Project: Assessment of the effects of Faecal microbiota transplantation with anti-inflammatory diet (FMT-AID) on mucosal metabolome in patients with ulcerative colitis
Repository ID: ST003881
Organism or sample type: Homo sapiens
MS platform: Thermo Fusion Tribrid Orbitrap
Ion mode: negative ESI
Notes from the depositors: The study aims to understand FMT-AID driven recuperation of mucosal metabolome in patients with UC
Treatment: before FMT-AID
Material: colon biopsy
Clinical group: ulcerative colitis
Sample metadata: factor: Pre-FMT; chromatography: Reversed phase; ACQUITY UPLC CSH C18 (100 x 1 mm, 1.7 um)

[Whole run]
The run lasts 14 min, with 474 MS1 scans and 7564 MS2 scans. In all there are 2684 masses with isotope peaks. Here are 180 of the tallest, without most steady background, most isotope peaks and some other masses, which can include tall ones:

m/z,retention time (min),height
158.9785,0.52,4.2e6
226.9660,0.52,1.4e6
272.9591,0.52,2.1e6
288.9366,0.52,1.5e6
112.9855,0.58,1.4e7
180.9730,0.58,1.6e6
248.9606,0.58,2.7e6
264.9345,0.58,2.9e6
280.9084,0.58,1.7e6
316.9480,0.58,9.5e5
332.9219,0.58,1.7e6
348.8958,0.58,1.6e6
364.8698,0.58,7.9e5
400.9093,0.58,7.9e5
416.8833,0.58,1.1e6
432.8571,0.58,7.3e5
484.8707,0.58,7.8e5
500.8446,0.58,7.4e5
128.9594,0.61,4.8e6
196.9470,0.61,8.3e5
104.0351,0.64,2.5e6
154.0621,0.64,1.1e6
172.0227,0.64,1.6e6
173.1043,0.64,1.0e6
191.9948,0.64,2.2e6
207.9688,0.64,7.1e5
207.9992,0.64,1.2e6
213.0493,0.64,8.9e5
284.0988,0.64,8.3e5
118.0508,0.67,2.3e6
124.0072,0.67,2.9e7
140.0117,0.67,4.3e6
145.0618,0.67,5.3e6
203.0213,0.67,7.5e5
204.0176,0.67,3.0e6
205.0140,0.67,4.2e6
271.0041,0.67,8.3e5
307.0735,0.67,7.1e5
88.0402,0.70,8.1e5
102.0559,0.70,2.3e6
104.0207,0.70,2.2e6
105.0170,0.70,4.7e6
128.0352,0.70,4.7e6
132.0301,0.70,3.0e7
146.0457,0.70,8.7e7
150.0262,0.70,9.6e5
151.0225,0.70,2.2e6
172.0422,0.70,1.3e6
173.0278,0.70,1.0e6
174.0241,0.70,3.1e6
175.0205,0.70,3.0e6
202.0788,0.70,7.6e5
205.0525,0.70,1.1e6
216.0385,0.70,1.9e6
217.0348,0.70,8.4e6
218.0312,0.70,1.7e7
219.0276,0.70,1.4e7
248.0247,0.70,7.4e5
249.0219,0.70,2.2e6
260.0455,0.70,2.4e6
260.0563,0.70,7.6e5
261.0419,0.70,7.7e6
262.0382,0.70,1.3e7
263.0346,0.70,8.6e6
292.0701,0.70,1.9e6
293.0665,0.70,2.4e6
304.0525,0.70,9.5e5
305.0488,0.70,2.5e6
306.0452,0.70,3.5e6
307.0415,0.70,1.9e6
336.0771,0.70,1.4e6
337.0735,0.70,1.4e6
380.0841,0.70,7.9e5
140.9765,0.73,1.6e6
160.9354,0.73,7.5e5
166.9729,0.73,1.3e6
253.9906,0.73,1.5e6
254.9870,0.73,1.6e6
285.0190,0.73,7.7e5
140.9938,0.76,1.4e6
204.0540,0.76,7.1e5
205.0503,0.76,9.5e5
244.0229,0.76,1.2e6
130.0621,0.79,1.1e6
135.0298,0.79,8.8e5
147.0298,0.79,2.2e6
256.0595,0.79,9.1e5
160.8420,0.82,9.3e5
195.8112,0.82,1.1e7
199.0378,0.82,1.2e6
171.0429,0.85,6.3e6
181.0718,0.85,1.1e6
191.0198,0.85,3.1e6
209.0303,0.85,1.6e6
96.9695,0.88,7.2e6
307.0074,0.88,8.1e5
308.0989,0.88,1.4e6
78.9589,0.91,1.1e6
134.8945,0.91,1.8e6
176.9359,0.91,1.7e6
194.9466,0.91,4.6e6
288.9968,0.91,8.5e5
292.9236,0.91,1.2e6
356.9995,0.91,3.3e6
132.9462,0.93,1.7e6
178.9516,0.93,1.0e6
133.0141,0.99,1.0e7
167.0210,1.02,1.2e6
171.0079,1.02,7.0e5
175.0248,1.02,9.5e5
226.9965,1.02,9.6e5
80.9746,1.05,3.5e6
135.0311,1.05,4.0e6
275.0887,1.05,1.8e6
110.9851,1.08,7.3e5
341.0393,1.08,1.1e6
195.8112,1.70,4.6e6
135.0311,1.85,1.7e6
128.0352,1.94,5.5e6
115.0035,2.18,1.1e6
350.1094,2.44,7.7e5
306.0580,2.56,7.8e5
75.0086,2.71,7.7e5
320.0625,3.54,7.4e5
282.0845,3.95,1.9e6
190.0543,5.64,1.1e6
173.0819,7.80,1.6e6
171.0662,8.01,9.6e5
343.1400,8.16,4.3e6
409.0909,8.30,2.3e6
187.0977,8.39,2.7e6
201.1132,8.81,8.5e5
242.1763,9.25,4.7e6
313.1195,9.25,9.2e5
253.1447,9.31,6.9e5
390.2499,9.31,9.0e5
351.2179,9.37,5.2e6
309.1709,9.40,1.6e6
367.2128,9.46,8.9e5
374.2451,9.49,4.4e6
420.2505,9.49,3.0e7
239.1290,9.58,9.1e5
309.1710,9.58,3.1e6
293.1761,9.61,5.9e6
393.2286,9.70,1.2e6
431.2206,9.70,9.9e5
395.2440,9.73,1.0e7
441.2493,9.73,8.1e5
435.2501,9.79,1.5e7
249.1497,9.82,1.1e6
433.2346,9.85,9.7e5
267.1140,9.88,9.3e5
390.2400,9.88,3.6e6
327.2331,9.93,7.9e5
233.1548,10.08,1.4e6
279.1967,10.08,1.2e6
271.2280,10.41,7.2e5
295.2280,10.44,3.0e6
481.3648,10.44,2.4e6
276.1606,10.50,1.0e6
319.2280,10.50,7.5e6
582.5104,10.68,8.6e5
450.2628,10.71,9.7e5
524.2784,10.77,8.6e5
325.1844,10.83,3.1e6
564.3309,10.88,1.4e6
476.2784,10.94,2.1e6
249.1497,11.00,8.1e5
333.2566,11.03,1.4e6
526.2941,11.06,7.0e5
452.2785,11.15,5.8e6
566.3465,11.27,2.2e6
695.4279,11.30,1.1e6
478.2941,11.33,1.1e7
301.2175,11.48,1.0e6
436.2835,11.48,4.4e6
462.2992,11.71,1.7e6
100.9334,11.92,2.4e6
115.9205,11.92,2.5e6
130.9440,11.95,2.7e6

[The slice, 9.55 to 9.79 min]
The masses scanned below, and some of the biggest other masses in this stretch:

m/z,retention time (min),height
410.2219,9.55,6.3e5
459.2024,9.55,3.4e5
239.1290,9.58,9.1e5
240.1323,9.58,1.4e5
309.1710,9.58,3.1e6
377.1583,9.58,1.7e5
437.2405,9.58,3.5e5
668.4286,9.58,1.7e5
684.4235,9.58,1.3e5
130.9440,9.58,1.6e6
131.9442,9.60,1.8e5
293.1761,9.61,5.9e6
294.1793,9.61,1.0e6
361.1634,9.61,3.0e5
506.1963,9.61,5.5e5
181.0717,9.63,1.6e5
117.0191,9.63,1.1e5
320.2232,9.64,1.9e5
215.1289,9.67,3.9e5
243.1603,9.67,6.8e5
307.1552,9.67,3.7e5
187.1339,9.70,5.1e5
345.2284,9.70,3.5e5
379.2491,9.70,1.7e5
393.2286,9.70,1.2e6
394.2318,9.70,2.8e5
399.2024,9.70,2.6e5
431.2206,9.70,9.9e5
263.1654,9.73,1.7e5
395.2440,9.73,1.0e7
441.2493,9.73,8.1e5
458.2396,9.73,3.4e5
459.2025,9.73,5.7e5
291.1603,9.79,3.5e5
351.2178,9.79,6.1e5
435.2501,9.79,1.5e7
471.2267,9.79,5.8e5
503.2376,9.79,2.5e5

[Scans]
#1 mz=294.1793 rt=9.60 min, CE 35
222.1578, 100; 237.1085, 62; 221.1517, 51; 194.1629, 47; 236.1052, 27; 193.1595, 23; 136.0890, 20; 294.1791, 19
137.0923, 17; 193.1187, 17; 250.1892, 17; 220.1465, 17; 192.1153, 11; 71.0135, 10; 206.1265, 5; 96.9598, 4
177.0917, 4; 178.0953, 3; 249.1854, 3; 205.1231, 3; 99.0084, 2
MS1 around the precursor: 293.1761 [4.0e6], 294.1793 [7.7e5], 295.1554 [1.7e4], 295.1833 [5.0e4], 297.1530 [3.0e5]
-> Ion formula C17H25O4-; adduct and structure open. What was isolated is the M+1 isotope of that ion.

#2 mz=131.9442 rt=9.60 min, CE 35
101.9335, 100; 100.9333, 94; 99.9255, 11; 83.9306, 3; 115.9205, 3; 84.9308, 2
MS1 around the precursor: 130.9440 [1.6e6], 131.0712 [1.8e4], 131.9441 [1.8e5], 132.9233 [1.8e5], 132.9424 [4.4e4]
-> Reads as inorganic or metal-containing ion.

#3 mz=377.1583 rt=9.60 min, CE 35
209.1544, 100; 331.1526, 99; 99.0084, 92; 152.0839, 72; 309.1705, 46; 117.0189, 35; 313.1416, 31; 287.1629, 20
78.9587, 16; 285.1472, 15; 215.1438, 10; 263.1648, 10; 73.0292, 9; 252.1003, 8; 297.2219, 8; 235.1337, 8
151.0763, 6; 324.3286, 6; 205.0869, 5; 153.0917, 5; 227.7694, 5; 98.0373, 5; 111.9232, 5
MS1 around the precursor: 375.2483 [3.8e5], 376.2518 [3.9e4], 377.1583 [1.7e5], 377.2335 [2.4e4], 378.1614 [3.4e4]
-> Ion formula C18H26NaO7-; adduct and structure open. Another ion of the same compound would help confirm this.
Peak assignments: m/z 331.1526 C17H24NaO5- loss of CH2O2; m/z 313.1416 C17H22NaO4- loss of CH2O2 + H2O; m/z 309.1705 C17H25O5- loss of CHNaO2; m/z 287.1629 C16H24NaO3- loss of C2H2O4; m/z 285.1472 C16H22NaO3- loss of C2H4O4; m/z 263.1648 C16H23O3- loss of C2H3NaO4; m/z 235.1337 C14H19O3- loss of C4H7NaO4; m/z 215.1438 C15H19O- loss of C3H7NaO6; m/z 209.1544 C13H21O2- loss of C5H5NaO5; m/z 205.0869 C12H13O3- loss of C6H13NaO4; m/z 153.0917 C9H13O2-; m/z 152.0839 C9H12O2-•; m/z 151.0763 C9H11O2-; m/z 117.0189 C4H5O4-; m/z 99.0084 C4H3O3-; m/z 73.0292 C3H5O2-

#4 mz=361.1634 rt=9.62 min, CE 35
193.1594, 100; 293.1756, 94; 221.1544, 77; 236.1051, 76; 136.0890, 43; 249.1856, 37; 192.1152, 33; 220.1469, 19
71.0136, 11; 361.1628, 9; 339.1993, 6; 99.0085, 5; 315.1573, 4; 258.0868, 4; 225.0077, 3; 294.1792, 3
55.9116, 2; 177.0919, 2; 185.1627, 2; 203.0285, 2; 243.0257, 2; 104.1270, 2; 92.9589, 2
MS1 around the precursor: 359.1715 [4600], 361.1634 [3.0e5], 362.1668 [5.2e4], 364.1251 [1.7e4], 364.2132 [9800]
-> C18H26NaO6-; most likely C17H26O4 as [M-H+HCOONa]-. No structure assigned. Another ion of the same compound would help confirm this.
Peak assignments: m/z 361.1628 C18H26NaO6- precursor; m/z 293.1756 C17H25O4- loss of CHNaO2; m/z 249.1856 C16H25O2- loss of C2HNaO4; m/z 236.1051 C13H16O4-•; m/z 221.1544 C14H21O2- loss of C4H5NaO4; m/z 220.1469 C14H20O2-•; m/z 193.1594 C13H21O- loss of C5H5NaO5; m/z 192.1152 C12H16O2-•; m/z 136.0890 C9H12O-•; m/z 99.0085 C4H3O3-; m/z 71.0136 C3H3O2-

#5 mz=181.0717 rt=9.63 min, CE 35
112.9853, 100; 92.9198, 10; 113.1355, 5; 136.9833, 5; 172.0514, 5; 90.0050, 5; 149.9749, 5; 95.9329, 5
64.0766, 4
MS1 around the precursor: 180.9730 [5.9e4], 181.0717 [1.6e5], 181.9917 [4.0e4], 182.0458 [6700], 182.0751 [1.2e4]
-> Tentative composition C6H13O6-. Much of the strong signal is not assigned to this ion.

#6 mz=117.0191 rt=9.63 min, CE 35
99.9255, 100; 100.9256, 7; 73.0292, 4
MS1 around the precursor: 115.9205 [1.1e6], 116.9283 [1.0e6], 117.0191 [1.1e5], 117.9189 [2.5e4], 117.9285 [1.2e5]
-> C4H5O4-; most likely C4H6O4 as [M-H]-. No structure assigned. Much of the strong signal is not assigned to this ion. The spectrum may be mixed.

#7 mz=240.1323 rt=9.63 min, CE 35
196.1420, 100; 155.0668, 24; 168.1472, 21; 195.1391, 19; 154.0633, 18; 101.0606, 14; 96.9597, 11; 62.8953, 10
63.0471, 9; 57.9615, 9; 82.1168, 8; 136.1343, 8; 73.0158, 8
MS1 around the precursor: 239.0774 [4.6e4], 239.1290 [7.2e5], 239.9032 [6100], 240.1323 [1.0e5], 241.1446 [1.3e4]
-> Tentative composition C13H19O4-. What was isolated is the M+1 isotope of that ion.

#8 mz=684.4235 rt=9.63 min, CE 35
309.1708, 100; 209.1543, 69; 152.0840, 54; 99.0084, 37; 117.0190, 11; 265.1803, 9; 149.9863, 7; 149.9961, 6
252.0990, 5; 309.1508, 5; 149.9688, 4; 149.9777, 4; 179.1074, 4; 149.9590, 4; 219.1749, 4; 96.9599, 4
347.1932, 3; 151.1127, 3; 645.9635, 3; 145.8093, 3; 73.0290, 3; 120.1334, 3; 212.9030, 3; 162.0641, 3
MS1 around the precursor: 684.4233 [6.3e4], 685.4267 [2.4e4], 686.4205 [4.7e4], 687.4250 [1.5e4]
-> No confident match or formula.

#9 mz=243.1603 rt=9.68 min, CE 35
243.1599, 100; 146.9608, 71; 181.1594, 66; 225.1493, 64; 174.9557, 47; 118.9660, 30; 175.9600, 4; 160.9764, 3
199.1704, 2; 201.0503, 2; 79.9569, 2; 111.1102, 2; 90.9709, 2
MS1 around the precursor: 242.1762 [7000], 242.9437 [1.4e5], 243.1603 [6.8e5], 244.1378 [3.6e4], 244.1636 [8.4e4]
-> Likely Brassylic acid, O=C(O)CCCCCCCCCCCC(=O)O or a close isomer (C13H24O4, [M-H]-).

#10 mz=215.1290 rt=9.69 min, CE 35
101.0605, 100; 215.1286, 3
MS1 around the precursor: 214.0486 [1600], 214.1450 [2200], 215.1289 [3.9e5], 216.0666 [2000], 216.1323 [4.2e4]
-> Ion formula C11H19O4-; adduct and structure open. This scan alone may not settle the call.
Peak assignments: m/z 215.1286 C11H19O4- precursor; m/z 101.0605 C5H9O2- loss of C6H10O2

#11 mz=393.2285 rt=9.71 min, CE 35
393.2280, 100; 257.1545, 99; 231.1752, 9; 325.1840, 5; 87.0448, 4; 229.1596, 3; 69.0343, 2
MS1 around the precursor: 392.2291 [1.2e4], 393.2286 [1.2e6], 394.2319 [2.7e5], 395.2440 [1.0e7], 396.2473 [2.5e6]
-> C22H33O6-; most likely C22H34O6 as [M-H]-. No structure assigned. Class: Cinnamic acids and derivatives.
Ranked candidates for C22H34O6 [M-H]-: CC(C)(C)c1cc(C=CC(=O)OCC(CO)(CO)CO)cc(C(C)(C)C)c1O (in silico) 22%; not listed 78%
Peak assignments: m/z 393.2280 C22H33O6- precursor; m/z 257.1545 C17H21O2- loss of C5H12O4; m/z 231.1752 C16H23O- loss of C6H10O5; m/z 87.0448 C4H7O2-

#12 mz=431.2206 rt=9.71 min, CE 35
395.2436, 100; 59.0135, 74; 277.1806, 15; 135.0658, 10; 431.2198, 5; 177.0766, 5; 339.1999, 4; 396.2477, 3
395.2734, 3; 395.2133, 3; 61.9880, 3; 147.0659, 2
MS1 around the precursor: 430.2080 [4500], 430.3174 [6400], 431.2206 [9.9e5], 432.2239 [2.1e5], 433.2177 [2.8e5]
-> Tentatively CC(C)(C)c1cc(CCC(=O)OCC(CO)(CO)CO)cc(C(C)(C)C)c1O (C22H36O6, [M+Cl]-).
Ranked candidates for C22H36O6 [M+Cl]-: CC(C)(C)c1cc(CCC(=O)OCC(CO)(CO)CO)cc(C(C)(C)C)c1O 61%; CCCCc1cc(CCC(=O)OCC(CO)(CO)CO)cc(CCCC)c1O 6%; not listed 33%
Peak assignments: m/z 431.2198 C22H36ClO6- precursor; m/z 395.2436 C22H35O6- loss of HCl; m/z 277.1806 C17H25O3- loss of C5H11ClO3; m/z 177.0766 C7H13O5-; m/z 135.0658 C5H11O4-; m/z 59.0135 C2H3O2-

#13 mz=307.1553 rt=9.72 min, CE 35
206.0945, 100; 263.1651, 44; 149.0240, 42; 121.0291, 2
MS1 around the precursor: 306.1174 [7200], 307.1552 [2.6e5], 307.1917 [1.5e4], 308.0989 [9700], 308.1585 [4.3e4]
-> C17H23O5-; most likely C17H24O5 as [M-H]-. No structure assigned.
Ranked candidates for C17H24O5 [M-H]-: 3-(3,5-dibutoxy-4-hydroxyphenyl)prop-2-enoic acid, CCCCOc1cc(C=CC(=O)O)cc(OCCCC)c1O 44%; not listed 56%
Peak assignments: m/z 263.1651 C16H23O3- loss of CO2; m/z 206.0945 C12H14O3-•; m/z 149.0240 C8H5O3- loss of C9H18O2

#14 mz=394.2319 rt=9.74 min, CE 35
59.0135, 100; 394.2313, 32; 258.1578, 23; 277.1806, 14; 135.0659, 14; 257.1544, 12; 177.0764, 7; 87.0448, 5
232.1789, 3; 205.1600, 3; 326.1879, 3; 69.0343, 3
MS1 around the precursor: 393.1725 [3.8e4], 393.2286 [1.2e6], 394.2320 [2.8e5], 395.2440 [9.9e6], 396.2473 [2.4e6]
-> C22H33O6-; most likely C22H34O6 as [M-H]-. No structure assigned. What was isolated is the M+1 isotope of that ion.

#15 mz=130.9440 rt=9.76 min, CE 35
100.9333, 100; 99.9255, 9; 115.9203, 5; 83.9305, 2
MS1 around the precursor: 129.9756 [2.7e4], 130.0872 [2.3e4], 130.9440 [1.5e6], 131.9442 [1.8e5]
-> Reads as inorganic or metal-containing ion.

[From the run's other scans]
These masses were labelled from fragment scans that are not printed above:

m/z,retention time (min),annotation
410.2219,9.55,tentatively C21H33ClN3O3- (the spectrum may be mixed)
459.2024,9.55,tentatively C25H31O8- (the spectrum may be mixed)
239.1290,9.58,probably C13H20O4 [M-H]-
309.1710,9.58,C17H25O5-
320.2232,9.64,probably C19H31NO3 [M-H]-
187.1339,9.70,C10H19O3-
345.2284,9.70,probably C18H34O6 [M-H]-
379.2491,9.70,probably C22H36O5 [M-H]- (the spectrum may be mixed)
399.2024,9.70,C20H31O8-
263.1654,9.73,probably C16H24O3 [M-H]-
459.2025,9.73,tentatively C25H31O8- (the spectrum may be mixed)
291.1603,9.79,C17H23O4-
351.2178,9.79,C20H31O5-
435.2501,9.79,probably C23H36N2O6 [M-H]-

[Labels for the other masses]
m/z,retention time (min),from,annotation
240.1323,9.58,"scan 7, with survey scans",probably an isotope peak of 239.1290
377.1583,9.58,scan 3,probably C18H26NaO7-
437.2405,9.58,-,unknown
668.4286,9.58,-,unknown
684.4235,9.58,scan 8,unknown
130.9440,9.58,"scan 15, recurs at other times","probably an inorganic or metal-containing ion (perhaps background, or a peak's tail)"
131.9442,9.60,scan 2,probably an inorganic or metal-containing ion
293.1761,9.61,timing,probably [M-H]- of the molecule that gives 361.1634 (C17H26O4)
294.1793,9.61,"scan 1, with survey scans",probably an isotope peak of 293.1761
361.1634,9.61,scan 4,probably C17H26O4 [M-H+HCOONa]-
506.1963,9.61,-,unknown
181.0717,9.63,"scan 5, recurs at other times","tentatively C6H13O6- (the spectrum may be mixed) (perhaps background, or a peak's tail)"
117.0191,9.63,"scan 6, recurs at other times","probably C4H6O4 [M-H]- (the spectrum may be mixed) (perhaps background, or a peak's tail)"
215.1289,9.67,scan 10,probably C11H19O4-
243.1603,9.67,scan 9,"likely Brassylic acid or an isomer, C13H24O4 [M-H]-, usually a lab contaminant"
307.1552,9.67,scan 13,probably C17H24O5 [M-H]-
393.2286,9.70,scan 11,probably C22H34O6 [M-H]-
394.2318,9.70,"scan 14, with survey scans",probably an isotope peak of 393.2286
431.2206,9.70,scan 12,"tentatively CC(C)(C)c1cc(CCC(=O)OCC(CO)(CO)CO)cc(C(C)(C)C)c1O, C22H36O6 [M+Cl]-, usually a lab contaminant"
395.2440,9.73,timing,"probably [M-H]- of the molecule that gives 431.2206 (C22H36O6), usually a lab contaminant"
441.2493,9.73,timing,"probably [M+HCOO]- of the molecule that gives 431.2206 (C22H36O6), usually a lab contaminant"
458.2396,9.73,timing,"probably [M+NO3]- of the molecule that gives 431.2206 (C22H36O6), usually a lab contaminant"
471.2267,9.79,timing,probably [M+Cl]- of the molecule that gives 435.2501 (C23H36N2O6)
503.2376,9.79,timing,probably [M-H+HCOONa]- of the molecule that gives 435.2501 (C23H36N2O6)

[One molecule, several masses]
- At 9.61 min, 2 masses probably come from one molecule, C17H26O4: 361.1634 [M-H+HCOONa]- and 293.1761 [M-H]-.
- At 9.70 min, 4 masses probably come from one molecule, tentatively CC(C)(C)c1cc(CCC(=O)OCC(CO)(CO)CO)cc(C(C)(C)C)c1O (C22H36O6), usually a lab contaminant: 431.2206 [M+Cl]-, 395.2440 [M-H]-, 441.2493 [M+HCOO]- and 458.2396 [M+NO3]-.
- At 9.79 min, 3 masses probably come from one molecule, C23H36N2O6: 435.2501 [M-H]-, 471.2267 [M+Cl]- and 503.2376 [M-H+HCOONa]-.